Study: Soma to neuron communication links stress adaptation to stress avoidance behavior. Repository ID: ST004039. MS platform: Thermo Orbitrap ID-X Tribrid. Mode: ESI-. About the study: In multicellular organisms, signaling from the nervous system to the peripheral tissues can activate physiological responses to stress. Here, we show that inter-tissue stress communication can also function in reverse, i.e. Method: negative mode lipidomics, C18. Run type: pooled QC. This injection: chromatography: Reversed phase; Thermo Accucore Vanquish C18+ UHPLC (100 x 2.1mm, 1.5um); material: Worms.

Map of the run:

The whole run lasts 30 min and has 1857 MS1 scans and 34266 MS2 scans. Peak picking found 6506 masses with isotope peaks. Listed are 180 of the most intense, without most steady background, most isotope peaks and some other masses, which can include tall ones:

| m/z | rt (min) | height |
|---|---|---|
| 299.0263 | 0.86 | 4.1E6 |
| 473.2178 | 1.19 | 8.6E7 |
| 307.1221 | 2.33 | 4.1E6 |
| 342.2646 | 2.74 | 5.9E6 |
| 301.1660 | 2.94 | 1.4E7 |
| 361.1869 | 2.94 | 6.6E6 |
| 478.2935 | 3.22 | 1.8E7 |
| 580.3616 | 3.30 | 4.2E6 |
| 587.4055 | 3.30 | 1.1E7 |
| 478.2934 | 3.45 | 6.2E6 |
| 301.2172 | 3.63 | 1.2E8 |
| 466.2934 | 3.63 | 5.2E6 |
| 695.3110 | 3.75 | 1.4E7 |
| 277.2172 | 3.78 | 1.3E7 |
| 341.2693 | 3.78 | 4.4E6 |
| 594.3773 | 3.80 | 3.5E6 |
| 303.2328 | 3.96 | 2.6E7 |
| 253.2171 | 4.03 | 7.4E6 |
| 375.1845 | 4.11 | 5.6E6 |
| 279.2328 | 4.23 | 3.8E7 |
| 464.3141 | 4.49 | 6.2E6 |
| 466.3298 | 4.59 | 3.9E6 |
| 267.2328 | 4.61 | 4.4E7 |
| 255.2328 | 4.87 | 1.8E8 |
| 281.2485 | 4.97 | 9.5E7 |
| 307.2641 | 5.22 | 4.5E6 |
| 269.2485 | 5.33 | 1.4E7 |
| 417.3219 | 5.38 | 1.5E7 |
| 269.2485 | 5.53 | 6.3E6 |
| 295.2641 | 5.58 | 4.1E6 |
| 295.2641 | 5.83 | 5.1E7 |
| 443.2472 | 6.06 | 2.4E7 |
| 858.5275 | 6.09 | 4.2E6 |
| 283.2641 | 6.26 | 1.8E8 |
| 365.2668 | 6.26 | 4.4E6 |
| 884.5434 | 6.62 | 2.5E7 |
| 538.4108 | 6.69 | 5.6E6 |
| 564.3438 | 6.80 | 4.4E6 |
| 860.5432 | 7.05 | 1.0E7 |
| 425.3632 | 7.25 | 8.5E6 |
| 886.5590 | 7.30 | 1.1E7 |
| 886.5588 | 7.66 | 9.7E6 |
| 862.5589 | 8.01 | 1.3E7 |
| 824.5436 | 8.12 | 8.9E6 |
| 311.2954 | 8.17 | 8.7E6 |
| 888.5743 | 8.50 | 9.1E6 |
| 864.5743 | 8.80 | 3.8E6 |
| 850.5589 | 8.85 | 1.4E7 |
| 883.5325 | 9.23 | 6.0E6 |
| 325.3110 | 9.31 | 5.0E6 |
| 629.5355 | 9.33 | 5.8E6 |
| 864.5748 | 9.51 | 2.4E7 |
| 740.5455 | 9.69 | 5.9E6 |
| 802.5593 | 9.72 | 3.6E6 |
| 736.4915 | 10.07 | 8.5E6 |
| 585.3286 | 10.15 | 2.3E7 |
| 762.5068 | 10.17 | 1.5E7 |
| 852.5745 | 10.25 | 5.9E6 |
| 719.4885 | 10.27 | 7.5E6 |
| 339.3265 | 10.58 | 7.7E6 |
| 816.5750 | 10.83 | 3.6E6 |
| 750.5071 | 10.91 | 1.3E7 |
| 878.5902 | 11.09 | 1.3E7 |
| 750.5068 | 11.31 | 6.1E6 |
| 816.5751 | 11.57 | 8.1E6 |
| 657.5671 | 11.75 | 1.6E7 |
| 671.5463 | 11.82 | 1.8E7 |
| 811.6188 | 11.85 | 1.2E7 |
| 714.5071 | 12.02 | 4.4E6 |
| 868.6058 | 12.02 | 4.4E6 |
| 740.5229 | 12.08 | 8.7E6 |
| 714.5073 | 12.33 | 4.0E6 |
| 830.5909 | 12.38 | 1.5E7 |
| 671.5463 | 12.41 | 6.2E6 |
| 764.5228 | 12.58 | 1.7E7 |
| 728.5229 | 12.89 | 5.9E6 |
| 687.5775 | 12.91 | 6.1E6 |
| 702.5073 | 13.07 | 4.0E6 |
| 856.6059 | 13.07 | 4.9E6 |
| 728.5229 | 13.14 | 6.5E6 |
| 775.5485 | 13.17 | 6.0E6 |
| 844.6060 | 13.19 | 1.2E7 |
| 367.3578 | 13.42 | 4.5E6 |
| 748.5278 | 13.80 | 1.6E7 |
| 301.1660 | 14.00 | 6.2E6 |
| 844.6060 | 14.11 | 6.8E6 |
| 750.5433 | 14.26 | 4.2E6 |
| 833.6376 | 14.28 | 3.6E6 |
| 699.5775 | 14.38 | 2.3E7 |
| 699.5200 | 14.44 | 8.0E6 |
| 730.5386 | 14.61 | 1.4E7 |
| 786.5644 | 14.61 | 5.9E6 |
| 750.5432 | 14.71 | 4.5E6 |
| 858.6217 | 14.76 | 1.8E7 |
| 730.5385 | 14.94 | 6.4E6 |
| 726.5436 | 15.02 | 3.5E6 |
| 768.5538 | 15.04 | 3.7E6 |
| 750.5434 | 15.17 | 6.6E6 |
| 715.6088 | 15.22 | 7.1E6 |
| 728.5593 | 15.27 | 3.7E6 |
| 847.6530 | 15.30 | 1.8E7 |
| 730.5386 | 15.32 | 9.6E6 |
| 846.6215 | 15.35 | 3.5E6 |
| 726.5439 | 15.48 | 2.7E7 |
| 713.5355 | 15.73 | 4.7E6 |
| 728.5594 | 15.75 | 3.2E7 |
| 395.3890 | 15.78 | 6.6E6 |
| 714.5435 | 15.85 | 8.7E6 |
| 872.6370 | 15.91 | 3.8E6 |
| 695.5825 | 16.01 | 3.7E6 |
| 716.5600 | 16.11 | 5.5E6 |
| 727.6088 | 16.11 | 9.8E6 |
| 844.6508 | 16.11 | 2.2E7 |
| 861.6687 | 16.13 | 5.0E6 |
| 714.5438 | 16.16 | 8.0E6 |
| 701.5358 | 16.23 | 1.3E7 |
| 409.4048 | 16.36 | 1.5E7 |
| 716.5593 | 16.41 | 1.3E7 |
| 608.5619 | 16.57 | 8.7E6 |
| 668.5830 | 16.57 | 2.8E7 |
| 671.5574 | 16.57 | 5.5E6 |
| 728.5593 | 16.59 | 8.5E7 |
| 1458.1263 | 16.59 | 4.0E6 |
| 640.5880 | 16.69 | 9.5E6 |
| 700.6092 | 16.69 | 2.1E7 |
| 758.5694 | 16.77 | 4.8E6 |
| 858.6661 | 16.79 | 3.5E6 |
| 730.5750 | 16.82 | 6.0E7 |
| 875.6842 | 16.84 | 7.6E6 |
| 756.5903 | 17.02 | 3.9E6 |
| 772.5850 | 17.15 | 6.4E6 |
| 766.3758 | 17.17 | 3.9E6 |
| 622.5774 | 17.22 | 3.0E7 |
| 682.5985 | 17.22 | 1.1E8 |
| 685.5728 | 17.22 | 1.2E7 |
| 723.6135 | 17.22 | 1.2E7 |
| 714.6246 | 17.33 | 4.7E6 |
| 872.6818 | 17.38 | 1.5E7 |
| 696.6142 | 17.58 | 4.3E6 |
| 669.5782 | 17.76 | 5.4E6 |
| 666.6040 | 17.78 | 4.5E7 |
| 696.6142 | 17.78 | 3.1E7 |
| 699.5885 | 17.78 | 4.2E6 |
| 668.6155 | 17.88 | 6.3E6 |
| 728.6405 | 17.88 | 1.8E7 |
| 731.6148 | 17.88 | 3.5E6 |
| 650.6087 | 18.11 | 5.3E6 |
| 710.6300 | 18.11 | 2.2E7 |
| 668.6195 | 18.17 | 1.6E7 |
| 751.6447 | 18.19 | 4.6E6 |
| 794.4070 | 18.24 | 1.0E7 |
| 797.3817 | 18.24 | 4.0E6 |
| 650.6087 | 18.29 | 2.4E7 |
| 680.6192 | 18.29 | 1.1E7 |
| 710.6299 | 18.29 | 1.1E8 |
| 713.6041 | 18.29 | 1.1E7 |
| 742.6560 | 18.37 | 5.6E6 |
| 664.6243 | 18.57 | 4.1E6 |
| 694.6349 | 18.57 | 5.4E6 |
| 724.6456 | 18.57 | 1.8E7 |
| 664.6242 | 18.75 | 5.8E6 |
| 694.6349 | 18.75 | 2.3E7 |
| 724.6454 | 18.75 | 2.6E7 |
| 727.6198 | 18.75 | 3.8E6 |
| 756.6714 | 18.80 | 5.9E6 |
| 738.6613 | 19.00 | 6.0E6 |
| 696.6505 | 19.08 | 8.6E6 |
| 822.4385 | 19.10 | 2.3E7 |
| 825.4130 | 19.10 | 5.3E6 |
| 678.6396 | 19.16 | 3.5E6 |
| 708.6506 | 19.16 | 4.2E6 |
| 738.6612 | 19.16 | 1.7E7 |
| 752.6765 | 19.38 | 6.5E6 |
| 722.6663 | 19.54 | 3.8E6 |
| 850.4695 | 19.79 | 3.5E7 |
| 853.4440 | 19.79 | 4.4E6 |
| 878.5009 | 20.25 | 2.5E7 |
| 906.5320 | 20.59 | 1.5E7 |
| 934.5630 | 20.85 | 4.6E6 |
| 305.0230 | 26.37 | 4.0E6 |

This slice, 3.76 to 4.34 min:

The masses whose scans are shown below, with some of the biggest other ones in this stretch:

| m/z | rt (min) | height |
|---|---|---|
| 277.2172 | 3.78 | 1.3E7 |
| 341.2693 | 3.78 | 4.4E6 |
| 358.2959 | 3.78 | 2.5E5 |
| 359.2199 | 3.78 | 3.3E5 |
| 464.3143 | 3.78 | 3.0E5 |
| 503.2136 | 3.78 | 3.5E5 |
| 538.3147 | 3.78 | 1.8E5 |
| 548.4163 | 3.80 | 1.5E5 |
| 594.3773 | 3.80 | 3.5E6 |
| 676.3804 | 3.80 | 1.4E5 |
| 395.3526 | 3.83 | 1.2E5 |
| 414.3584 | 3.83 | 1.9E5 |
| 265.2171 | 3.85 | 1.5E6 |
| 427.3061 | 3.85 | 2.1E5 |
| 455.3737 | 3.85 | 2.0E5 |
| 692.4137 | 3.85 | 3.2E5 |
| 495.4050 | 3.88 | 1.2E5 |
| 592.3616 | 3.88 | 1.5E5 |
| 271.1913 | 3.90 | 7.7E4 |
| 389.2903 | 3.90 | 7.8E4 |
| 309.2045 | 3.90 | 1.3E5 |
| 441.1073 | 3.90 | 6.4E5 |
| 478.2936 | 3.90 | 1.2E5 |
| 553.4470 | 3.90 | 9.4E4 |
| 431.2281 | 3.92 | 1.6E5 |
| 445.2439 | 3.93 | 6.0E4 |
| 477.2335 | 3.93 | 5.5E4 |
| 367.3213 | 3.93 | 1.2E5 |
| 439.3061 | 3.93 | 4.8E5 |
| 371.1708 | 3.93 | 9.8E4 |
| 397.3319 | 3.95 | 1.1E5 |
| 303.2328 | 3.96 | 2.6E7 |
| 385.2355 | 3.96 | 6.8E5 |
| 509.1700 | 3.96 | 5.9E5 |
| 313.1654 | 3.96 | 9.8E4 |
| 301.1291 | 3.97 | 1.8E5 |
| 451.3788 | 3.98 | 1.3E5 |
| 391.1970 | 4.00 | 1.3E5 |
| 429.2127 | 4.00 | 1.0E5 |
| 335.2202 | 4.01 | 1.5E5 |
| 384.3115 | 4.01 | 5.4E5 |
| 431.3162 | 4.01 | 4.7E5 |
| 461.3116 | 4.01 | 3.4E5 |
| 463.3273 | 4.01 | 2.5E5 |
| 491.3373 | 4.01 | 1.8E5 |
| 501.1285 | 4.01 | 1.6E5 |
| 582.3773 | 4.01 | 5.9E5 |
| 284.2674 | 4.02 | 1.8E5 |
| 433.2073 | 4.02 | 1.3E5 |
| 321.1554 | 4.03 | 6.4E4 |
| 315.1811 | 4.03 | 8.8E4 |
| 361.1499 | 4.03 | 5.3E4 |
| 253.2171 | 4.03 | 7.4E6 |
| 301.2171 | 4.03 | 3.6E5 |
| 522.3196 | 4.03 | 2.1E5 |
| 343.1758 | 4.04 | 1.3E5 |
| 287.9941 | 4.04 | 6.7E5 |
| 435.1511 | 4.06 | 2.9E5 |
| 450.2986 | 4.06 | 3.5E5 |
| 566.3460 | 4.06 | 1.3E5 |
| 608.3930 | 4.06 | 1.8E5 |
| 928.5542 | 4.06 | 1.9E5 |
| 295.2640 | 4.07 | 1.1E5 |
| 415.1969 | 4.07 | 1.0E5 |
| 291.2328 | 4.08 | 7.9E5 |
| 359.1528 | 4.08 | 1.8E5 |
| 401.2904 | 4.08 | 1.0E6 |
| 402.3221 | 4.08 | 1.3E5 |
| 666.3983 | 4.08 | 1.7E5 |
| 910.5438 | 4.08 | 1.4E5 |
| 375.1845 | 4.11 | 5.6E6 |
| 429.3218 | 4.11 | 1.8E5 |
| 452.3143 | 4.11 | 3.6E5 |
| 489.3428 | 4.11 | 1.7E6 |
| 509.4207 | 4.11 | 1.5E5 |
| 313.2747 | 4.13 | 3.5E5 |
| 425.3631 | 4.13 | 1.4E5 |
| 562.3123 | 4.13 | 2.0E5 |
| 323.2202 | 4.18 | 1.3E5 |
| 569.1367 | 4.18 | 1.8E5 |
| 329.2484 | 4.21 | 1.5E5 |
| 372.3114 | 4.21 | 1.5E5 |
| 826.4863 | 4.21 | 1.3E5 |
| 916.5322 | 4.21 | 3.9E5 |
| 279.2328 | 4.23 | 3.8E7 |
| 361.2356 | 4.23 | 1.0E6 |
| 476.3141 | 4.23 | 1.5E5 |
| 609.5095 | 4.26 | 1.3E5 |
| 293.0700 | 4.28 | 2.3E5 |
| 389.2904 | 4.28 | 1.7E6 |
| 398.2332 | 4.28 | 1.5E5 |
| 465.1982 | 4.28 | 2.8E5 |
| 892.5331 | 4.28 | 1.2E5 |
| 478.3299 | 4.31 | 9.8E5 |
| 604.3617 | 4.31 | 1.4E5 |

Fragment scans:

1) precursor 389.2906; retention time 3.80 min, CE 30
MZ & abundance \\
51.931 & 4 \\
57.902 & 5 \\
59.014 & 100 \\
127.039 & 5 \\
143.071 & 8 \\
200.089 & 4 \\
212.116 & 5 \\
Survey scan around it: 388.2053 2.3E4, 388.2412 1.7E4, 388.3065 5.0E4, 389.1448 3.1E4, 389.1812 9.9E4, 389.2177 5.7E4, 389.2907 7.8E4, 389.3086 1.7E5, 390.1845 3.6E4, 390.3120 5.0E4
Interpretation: Best ion formula, uncertain: C21H41O6-. Confidence 0.67. The spectrum may be mixed.
Peak formulas, by exact mass: 59.014 C2H3O2-; 127.039 C6H7O3-; 143.071 C7H11O3-

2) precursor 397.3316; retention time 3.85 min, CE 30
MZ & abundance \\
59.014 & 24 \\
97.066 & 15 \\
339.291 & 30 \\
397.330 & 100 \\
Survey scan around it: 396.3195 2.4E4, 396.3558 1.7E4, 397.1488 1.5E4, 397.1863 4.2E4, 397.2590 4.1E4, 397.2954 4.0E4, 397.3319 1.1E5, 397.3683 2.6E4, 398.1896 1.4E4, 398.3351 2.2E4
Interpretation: Composition C24H45O4-; not identified further. Confidence 0.98.
Peak formulas, by exact mass: 59.014 C2H3O2-; 97.066 C6H9O-; 339.291 C21H39O3- (C3H6O lost); 397.330 precursor

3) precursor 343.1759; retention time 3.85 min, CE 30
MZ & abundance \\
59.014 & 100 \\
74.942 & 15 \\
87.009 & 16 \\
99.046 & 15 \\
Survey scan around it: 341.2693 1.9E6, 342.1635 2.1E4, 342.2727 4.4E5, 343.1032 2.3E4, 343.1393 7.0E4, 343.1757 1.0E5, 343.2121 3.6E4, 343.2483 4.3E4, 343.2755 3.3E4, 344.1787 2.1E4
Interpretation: Composition C17H27O7-; not identified further. Confidence 0.95.
Peak formulas, by exact mass: 59.014 C2H3O2-; 87.009 C3H3O3-; 99.046 C5H7O2-

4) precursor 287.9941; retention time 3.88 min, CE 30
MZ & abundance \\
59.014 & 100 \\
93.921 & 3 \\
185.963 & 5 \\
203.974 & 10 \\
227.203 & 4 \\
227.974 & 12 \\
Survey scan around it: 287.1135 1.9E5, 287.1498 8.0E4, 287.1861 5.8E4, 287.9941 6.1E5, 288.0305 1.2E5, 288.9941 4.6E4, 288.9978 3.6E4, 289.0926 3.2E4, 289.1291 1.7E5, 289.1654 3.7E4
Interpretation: Precursor loses C2H4O2 to 227.974. Tentative formulas, best first: C8H8N3O5P2- 0.57; C6H11NO8PS- 0.22. If right, neutral C8H9N3O5P2, [M-H]-. Assuming C8H8N3O5P2-: fragments: 227.974 C6H4N3O3P2-, 203.974 C4H4N3O3P2-, 59.014 C2H3O2-. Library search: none.

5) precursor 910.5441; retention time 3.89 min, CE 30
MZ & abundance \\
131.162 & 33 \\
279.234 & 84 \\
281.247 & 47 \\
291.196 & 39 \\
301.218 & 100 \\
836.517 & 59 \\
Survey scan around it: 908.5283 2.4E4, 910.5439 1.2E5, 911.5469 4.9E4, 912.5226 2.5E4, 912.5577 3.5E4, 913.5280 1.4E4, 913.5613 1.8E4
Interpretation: Best ion formula, uncertain: C48H81NO13P-. This scan alone may not settle the call. Confidence 0.77.
Peak formulas, by exact mass: 279.234 C18H31O2-; 291.196 C18H27O3-

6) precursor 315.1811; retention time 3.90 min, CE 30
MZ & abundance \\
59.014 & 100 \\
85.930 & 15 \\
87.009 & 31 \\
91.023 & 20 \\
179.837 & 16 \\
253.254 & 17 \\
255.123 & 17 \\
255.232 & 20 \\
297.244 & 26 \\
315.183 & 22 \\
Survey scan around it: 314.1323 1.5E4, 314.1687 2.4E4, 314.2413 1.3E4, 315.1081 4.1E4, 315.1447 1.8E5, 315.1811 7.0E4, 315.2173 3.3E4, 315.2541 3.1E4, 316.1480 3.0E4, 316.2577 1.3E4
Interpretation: Composition C16H27O6-; not identified further. This scan alone may not settle the call. Confidence 0.97. The spectrum may be mixed.
Peak formulas, by exact mass: 59.014 C2H3O2-; 87.009 C3H3O3-; 255.123 C13H19O5- (C3H8O lost); 315.183 precursor

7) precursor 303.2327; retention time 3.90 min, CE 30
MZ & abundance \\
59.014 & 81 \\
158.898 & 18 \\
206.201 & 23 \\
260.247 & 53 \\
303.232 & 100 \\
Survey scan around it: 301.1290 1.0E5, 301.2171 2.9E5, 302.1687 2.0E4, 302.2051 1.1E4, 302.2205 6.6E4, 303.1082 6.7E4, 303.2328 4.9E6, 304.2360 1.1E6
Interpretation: Composition C20H31O2-; not identified further. This scan alone may not settle the call.

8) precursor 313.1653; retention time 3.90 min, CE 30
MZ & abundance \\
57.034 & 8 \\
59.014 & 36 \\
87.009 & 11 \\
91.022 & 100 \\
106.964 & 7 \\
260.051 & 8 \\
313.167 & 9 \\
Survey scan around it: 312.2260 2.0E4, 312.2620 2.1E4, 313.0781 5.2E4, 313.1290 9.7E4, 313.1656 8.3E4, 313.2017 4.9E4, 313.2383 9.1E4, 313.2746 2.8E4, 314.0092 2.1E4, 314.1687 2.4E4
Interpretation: Best ion formula, uncertain: C16H25O6-. This scan alone may not settle the call. The spectrum may be mixed.

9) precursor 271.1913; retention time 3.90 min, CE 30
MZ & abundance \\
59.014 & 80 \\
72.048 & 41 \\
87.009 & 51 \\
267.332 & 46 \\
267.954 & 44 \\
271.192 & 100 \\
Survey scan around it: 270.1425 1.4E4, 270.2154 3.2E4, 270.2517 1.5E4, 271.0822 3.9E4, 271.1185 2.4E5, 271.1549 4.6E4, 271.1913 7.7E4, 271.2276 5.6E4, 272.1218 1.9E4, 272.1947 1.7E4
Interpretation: Best ion formula, uncertain: C15H27O4-. The spectrum may be mixed.

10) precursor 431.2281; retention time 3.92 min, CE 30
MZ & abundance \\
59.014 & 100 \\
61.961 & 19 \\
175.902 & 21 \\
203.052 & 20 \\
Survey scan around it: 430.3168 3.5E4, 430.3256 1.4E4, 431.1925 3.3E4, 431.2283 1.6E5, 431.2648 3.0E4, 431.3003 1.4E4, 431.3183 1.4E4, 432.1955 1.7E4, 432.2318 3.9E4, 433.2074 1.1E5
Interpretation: Composition C21H35O9-; not identified further. This scan alone may not settle the call. Confidence 0.95.
Peak formulas, by exact mass: 59.014 C2H3O2-

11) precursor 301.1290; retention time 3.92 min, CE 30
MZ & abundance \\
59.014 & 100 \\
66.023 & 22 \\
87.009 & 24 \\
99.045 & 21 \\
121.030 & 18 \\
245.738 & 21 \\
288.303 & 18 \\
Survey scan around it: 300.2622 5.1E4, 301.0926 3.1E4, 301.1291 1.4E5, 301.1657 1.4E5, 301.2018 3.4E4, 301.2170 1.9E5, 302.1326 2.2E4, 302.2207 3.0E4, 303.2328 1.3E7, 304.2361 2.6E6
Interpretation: Best ion formula, uncertain: C14H21O7-. Confidence 0.87. The spectrum may be mixed.
Peak formulas, by exact mass: 59.014 C2H3O2-; 87.009 C3H3O3-; 99.045 C5H7O2-; 121.030 C7H5O2-

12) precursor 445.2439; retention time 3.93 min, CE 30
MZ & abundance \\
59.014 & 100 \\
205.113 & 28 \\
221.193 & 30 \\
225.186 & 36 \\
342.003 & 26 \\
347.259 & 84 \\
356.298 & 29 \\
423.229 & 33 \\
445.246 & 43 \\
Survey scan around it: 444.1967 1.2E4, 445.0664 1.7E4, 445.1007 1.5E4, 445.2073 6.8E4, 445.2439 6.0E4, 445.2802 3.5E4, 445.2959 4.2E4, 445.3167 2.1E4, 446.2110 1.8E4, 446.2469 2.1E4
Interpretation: Best ion formula, uncertain: C22H37O9-. This scan alone may not settle the call. The spectrum may be mixed.

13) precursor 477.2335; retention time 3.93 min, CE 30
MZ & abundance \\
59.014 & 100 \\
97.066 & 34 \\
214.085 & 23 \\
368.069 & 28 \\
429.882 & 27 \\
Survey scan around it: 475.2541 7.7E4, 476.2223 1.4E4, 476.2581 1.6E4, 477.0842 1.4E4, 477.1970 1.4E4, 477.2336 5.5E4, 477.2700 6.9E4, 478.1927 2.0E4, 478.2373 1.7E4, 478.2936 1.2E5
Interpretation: Best ion formula, uncertain: C22H37O11-. Confidence 0.55. The spectrum may be mixed.
Peak formulas, by exact mass: 59.014 C2H3O2-; 97.066 C6H9O-; 214.085 C10H14O5-•

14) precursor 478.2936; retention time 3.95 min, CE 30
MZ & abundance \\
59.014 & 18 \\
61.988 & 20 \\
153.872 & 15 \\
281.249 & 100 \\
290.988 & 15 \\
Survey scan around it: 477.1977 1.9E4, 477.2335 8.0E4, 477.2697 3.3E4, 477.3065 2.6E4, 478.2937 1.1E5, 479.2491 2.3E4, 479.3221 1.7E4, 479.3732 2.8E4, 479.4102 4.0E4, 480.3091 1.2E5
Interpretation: Composition C23H45NO7P-; not identified further. Confidence 1.00. Likely class: Glycerophospholipids.
Peak formulas, by exact mass: 59.014 C2H3O2-; 281.249 C18H33O2-

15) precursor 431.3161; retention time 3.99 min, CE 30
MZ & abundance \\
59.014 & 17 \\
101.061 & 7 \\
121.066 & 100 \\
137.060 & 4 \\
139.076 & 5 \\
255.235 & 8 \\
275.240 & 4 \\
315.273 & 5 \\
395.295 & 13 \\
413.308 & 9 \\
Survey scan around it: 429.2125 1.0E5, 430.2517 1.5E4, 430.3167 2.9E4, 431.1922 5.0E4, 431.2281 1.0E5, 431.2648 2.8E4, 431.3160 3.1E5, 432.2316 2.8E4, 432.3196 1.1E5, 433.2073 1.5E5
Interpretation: Likely formula C27H44O4 ([M-H]-, ion C27H43O4-). Confidence 0.96. Likely class: Steroids and steroid derivatives.
Peak formulas, by exact mass: 59.014 C2H3O2-; 101.061 C5H9O2-; 121.066 C8H9O-; 137.060 C8H9O2-; 139.076 C8H11O2-; 395.295 C27H39O2- (2 H2O lost)
Possible structures for C27H44O4 [M-H]- (probability): CC(C)CC=CC(C)C1CCC2C3CC(O)C4(O)CC(O)CC(=O)C4(C)C3CCC12C 10%; C=C1C(=CC=C2CCCC3(C)C2CCC3C(C)CCC(O)C(C)C)CC(O)(O)CC1O 7%; C=C1C(=CC=C2CC(O)CC3(C)C2CCC3C(C)CCCC(C)(C)O)CC(O)CC1O 5%; other 78%

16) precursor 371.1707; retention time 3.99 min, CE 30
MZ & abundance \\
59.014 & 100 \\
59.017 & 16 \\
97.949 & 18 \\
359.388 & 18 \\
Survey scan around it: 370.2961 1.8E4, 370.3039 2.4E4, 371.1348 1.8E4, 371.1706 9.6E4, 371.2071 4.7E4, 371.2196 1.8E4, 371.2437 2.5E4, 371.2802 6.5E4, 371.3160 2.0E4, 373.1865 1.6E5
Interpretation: Best ion formula, uncertain: C18H27O8-. Confidence 0.66. The spectrum may be mixed.
Peak formulas, by exact mass: 59.014 C2H3O2-

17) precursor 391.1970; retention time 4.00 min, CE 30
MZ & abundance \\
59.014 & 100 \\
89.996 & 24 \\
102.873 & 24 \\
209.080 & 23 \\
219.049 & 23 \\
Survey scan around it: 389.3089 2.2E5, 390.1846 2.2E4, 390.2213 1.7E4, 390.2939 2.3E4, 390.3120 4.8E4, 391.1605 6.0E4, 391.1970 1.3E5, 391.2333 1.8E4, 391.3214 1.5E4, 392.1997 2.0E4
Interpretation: Composition C18H31O9-; not identified further. This scan alone may not settle the call. Confidence 0.94.
Peak formulas, by exact mass: 59.014 C2H3O2-

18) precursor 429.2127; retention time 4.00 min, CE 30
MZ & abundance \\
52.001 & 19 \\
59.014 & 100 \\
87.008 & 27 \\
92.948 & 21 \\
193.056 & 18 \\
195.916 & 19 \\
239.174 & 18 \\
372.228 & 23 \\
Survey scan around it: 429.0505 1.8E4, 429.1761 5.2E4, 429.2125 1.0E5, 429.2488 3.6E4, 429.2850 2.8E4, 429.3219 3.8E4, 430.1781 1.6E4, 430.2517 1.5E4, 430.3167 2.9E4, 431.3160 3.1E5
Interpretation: Best ion formula, uncertain: C21H33O9-. This scan alone may not settle the call. Confidence 0.71. The spectrum may be mixed.
Peak formulas, by exact mass: 59.014 C2H3O2-; 87.008 C3H3O3-

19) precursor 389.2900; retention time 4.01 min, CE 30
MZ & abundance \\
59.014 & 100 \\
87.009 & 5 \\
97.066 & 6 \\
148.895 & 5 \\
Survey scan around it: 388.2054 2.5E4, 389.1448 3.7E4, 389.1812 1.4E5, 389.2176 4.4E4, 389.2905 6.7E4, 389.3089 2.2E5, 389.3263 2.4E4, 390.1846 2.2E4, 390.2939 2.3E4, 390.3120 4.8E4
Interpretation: Best ion formula, uncertain: C21H41O6-. Confidence 0.64. The spectrum may be mixed.
Peak formulas, by exact mass: 59.014 C2H3O2-; 87.009 C3H3O3-; 97.066 C6H9O-

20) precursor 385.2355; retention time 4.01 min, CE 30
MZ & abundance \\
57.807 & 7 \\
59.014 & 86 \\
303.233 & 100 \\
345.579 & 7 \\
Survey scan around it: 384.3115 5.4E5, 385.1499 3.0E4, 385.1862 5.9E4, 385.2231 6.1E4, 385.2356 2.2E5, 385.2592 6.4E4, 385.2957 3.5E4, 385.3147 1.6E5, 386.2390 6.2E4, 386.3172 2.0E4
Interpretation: Best ion formula, uncertain: C24H33O4-. Confidence 0.71. The spectrum may be mixed.
Peak formulas, by exact mass: 59.014 C2H3O2-; 303.233 C20H31O2- (C4H2O2 lost)

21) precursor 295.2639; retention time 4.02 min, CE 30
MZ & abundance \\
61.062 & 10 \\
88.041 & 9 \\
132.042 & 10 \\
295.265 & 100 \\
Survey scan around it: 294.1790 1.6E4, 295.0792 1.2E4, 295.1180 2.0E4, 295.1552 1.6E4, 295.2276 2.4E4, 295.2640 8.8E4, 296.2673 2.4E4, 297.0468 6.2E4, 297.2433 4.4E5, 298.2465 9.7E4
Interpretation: Best ion formula, uncertain: C19H35O2-. Another ion of the same compound would help confirm this.

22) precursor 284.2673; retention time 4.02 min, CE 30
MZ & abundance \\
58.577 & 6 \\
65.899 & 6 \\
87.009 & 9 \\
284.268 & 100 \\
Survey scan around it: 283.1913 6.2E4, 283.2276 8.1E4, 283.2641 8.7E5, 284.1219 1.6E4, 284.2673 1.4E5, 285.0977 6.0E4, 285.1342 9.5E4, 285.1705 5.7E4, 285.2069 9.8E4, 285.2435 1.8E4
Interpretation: Best ion formula, uncertain: C18H35O2-. The selected precursor is its M+1 isotope peak.

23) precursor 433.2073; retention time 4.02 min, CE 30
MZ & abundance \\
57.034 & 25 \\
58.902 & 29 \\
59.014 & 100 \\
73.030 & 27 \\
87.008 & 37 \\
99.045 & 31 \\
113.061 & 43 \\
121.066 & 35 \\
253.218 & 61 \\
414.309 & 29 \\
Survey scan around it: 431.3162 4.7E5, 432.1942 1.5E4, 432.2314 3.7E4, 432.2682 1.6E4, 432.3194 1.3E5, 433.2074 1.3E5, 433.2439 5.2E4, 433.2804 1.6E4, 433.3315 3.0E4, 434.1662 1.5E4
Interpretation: Composition C20H33O10-; not identified further. This scan alone may not settle the call. Confidence 0.95.
Peak formulas, by exact mass: 57.034 C3H5O-; 59.014 C2H3O2-; 73.030 C3H5O2-; 87.008 C3H3O3-; 99.045 C5H7O2-; 113.061 C6H9O2-; 121.066 C8H9O-; 253.218 C16H29O2-

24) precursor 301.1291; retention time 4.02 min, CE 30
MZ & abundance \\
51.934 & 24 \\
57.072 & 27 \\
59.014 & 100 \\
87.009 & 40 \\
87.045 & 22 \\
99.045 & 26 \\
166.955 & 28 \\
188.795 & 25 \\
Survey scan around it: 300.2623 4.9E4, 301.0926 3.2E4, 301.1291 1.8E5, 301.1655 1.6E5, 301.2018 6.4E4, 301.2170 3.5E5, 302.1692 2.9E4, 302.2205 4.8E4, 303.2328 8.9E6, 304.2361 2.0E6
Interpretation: Best ion formula, uncertain: C14H21O7-. This scan alone may not settle the call. Confidence 0.86. The spectrum may be mixed.
Peak formulas, by exact mass: 59.014 C2H3O2-; 87.009 C3H3O3-; 87.045 C4H7O2-; 99.045 C5H7O2-

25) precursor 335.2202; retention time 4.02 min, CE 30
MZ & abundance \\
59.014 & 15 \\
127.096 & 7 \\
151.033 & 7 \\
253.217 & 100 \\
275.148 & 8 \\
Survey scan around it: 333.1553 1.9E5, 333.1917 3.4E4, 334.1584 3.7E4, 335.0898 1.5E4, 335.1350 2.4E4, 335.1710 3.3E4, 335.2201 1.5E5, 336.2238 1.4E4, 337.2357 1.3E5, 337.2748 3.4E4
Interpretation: Composition C18H32NaO4-; not identified further. Another ion of the same compound would help confirm this. Confidence 0.93.
Peak formulas, by exact mass: 59.014 C2H3O2-; 253.217 C16H29O2- (C2H3NaO2 lost)

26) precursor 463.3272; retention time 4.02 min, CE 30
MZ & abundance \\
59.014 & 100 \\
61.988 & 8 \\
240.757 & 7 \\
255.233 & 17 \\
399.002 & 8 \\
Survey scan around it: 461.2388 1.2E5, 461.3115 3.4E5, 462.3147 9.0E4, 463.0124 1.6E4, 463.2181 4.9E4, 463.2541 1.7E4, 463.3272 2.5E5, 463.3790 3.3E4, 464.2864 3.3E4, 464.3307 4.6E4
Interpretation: Tentative formulas, best first: C24H47O8- 0.81; C25H43N4O4- 0.10. Assuming C24H47O8-: peaks explained: 255.233 C16H31O2-, 59.014 C2H3O2-. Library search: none.

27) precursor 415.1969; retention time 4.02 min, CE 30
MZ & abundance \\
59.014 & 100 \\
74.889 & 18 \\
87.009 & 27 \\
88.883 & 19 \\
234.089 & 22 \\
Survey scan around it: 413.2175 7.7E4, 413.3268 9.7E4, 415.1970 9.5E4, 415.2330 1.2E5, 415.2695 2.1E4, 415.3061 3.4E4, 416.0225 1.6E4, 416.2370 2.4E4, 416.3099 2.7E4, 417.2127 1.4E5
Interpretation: Best ion formula, uncertain: C20H31O9-. Confidence 0.54. The spectrum may be mixed.
Peak formulas, by exact mass: 59.014 C2H3O2-; 87.009 C3H3O3-; 234.089 C13H14O4-•

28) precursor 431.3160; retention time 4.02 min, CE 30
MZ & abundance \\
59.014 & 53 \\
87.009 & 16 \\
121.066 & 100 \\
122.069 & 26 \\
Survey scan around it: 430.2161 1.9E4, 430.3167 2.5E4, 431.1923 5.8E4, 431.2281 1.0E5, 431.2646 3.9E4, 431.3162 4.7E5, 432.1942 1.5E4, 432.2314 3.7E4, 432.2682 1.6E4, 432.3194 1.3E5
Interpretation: Best ion formula, uncertain: C27H43O4-. Confidence 0.67.
Peak formulas, by exact mass: 59.014 C2H3O2-; 87.009 C3H3O3-; 121.066 C8H9O-

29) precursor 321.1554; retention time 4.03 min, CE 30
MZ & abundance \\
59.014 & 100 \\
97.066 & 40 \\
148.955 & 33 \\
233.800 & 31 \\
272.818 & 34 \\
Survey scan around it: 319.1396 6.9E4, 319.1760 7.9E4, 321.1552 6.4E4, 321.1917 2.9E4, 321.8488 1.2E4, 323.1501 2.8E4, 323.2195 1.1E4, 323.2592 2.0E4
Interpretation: Best ion formula, uncertain: C14H25O8-. Confidence 0.66.
Peak formulas, by exact mass: 59.014 C2H3O2-; 97.066 C6H9O-

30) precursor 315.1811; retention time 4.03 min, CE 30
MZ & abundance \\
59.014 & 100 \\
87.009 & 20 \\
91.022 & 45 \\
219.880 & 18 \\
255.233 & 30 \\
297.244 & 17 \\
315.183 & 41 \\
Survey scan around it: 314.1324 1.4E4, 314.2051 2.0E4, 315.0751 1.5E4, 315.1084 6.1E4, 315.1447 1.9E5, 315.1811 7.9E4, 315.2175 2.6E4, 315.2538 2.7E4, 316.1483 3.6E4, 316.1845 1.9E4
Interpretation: Composition C16H27O6-; not identified further. This scan alone may not settle the call. Confidence 0.97. The spectrum may be mixed.
Peak formulas, by exact mass: 59.014 C2H3O2-; 87.009 C3H3O3-; 315.183 precursor

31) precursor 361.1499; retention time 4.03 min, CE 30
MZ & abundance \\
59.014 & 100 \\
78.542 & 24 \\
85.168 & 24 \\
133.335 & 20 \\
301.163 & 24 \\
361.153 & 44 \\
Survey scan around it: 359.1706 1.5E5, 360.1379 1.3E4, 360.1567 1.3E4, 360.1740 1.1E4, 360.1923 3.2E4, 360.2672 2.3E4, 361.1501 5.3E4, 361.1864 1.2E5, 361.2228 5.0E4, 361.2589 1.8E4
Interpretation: Best ion formula, uncertain: C16H25O9-. This scan alone may not settle the call. Confidence 0.83. The spectrum may be mixed.
Peak formulas, by exact mass: 59.014 C2H3O2-; 361.153 precursor

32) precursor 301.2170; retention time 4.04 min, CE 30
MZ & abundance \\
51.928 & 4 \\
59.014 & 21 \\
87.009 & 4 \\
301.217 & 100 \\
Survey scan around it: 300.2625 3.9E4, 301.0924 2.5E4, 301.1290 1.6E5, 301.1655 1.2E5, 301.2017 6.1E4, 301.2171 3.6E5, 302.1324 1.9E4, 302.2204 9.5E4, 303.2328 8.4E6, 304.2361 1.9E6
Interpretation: Likely formula C20H30O2 ([M-H]-, ion C20H29O2-). Confidence 0.83. The spectrum may be mixed.
Peak formulas, by exact mass: 59.014 C2H3O2-; 301.217 precursor

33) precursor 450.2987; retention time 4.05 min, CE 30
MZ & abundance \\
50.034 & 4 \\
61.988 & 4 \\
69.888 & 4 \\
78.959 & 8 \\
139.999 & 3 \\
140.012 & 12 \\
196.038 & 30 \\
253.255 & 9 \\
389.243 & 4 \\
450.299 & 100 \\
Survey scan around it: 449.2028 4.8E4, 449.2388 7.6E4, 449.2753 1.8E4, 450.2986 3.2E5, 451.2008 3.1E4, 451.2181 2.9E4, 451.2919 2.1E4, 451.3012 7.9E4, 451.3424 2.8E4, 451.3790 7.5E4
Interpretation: Composition C22H45NO6P-; not identified further. Confidence 1.00.
Peak formulas, by exact mass: 78.959 O3P-; 140.012 C2H7NO4P-; 196.038 C5H11NO5P-; 450.299 precursor

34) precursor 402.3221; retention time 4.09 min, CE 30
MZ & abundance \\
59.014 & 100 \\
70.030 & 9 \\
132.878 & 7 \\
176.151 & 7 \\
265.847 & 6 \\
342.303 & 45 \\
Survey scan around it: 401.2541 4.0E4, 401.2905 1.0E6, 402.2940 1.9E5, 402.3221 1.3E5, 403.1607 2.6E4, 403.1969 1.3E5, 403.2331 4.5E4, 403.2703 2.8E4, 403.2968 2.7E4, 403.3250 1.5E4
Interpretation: Composition C22H44NO5-; not identified further. Confidence 0.95.
Peak formulas, by exact mass: 59.014 C2H3O2-; 70.030 C3H4NO-

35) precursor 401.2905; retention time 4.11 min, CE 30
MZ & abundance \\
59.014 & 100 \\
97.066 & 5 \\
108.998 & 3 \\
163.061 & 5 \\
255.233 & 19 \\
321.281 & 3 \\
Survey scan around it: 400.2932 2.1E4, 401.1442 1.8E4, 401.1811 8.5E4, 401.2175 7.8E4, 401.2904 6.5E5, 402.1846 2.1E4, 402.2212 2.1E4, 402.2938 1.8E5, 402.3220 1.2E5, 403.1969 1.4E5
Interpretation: Composition C22H41O6-; not identified further. Confidence 0.99.
Peak formulas, by exact mass: 59.014 C2H3O2-; 97.066 C6H9O-; 163.061 C6H11O5-; 255.233 C16H31O2-

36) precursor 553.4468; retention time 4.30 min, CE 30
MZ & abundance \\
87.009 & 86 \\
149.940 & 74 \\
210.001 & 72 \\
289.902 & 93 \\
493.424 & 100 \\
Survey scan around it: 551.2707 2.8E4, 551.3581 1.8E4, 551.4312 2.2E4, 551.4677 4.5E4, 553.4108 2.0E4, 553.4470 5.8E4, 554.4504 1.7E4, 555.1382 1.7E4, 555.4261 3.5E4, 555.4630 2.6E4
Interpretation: Best ion formula, uncertain: C33H61O6-.

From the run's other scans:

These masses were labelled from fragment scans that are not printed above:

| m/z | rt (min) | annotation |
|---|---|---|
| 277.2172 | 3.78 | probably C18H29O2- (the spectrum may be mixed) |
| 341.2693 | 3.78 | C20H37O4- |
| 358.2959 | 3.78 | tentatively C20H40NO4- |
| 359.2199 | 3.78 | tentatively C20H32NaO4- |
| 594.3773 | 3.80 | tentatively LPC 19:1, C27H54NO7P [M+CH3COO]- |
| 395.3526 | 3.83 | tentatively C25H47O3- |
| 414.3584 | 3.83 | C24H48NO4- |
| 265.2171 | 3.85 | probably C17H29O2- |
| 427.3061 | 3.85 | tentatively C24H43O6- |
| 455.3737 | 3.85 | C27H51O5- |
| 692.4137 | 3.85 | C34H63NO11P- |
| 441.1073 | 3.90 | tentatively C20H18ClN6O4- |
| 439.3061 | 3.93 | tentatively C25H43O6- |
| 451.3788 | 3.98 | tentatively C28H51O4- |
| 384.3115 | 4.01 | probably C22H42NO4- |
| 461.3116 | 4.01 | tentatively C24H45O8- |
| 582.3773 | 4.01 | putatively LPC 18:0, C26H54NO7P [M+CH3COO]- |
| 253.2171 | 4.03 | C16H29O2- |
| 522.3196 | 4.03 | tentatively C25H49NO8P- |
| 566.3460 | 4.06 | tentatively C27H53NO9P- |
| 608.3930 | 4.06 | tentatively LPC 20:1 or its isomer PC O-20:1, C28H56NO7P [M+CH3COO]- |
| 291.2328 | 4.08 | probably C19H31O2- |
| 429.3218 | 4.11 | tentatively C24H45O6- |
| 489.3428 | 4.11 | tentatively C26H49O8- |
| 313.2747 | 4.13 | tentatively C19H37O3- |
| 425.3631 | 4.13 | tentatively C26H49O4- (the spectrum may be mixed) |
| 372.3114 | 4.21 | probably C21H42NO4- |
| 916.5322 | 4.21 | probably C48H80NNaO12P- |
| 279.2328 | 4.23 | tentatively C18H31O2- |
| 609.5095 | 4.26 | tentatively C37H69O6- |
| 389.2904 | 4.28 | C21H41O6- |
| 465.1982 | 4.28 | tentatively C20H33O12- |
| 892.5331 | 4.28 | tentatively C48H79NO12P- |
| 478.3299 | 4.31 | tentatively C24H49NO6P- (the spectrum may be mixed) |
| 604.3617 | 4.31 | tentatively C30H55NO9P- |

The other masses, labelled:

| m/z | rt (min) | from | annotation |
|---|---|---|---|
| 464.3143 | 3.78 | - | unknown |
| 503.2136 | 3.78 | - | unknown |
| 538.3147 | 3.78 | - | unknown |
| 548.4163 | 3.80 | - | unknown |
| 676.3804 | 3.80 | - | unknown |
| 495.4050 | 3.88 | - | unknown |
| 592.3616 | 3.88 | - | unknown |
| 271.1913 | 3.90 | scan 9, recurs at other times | tentatively C15H27O4- (the spectrum may be mixed) (perhaps background, or a peak's tail) |
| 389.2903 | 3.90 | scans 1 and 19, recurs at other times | tentatively C21H41O6- (the spectrum may be mixed) (perhaps background, or a peak's tail) |
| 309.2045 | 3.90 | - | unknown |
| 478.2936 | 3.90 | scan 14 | C23H45NO7P- |
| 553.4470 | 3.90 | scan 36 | tentatively C33H61O6- |
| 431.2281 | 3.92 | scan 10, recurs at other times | probably C21H35O9- (perhaps background, or a peak's tail) |
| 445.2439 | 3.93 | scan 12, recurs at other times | tentatively C22H37O9- (the spectrum may be mixed) (perhaps background, or a peak's tail) |
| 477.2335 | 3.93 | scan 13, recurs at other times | tentatively C22H37O11- (the spectrum may be mixed) (perhaps background, or a peak's tail) |
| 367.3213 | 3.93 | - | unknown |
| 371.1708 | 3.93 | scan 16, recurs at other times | tentatively C18H27O8- (the spectrum may be mixed) (perhaps background, or a peak's tail) |
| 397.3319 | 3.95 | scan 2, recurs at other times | C24H45O4- (perhaps background, or a peak's tail) |
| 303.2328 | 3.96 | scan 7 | probably C20H31O2- |
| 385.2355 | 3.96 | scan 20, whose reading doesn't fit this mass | unknown |
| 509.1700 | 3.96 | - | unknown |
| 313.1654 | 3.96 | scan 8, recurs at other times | tentatively C16H25O6- (the spectrum may be mixed) (perhaps background, or a peak's tail) |
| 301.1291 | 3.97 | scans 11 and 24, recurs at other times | tentatively C14H21O7- (the spectrum may be mixed) (perhaps background, or a peak's tail) |
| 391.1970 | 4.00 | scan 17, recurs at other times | probably C18H31O9- (perhaps background, or a peak's tail) |
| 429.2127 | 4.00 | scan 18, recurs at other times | tentatively C21H33O9- (the spectrum may be mixed) (perhaps background, or a peak's tail) |
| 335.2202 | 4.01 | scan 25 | probably C18H32NaO4- |
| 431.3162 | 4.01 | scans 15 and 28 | probably C27H44O4 [M-H]- |
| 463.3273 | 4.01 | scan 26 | unknown |
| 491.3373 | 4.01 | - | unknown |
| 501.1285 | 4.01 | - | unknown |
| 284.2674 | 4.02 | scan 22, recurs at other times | perhaps an isotope peak of C18H35O2- (perhaps background, or a peak's tail) |
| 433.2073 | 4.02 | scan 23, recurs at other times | probably C20H33O10- (perhaps background, or a peak's tail) |
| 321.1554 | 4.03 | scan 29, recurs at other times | tentatively C14H25O8- (perhaps background, or a peak's tail) |
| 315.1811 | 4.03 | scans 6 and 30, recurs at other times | probably C16H27O6- (the spectrum may be mixed) (perhaps background, or a peak's tail) |
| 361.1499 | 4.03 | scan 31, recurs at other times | tentatively C16H25O9- (the spectrum may be mixed) (perhaps background, or a peak's tail) |
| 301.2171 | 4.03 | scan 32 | probably C20H30O2 [M-H]- (the spectrum may be mixed) |
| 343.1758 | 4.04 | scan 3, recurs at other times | C17H27O7- (perhaps background, or a peak's tail) |
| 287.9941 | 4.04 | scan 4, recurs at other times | unknown (perhaps background, or a peak's tail) |
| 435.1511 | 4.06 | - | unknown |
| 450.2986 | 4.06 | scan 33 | C22H45NO6P- |
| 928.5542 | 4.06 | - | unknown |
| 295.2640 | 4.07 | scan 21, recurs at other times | tentatively C19H35O2- (perhaps background, or a peak's tail) |
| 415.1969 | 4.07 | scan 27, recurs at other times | tentatively C20H31O9- (the spectrum may be mixed) (perhaps background, or a peak's tail) |
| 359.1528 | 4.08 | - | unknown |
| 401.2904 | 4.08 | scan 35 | C22H41O6- |
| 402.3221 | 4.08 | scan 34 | C22H44NO5- |
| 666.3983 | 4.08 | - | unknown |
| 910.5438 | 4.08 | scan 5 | tentatively C48H81NO13P- |
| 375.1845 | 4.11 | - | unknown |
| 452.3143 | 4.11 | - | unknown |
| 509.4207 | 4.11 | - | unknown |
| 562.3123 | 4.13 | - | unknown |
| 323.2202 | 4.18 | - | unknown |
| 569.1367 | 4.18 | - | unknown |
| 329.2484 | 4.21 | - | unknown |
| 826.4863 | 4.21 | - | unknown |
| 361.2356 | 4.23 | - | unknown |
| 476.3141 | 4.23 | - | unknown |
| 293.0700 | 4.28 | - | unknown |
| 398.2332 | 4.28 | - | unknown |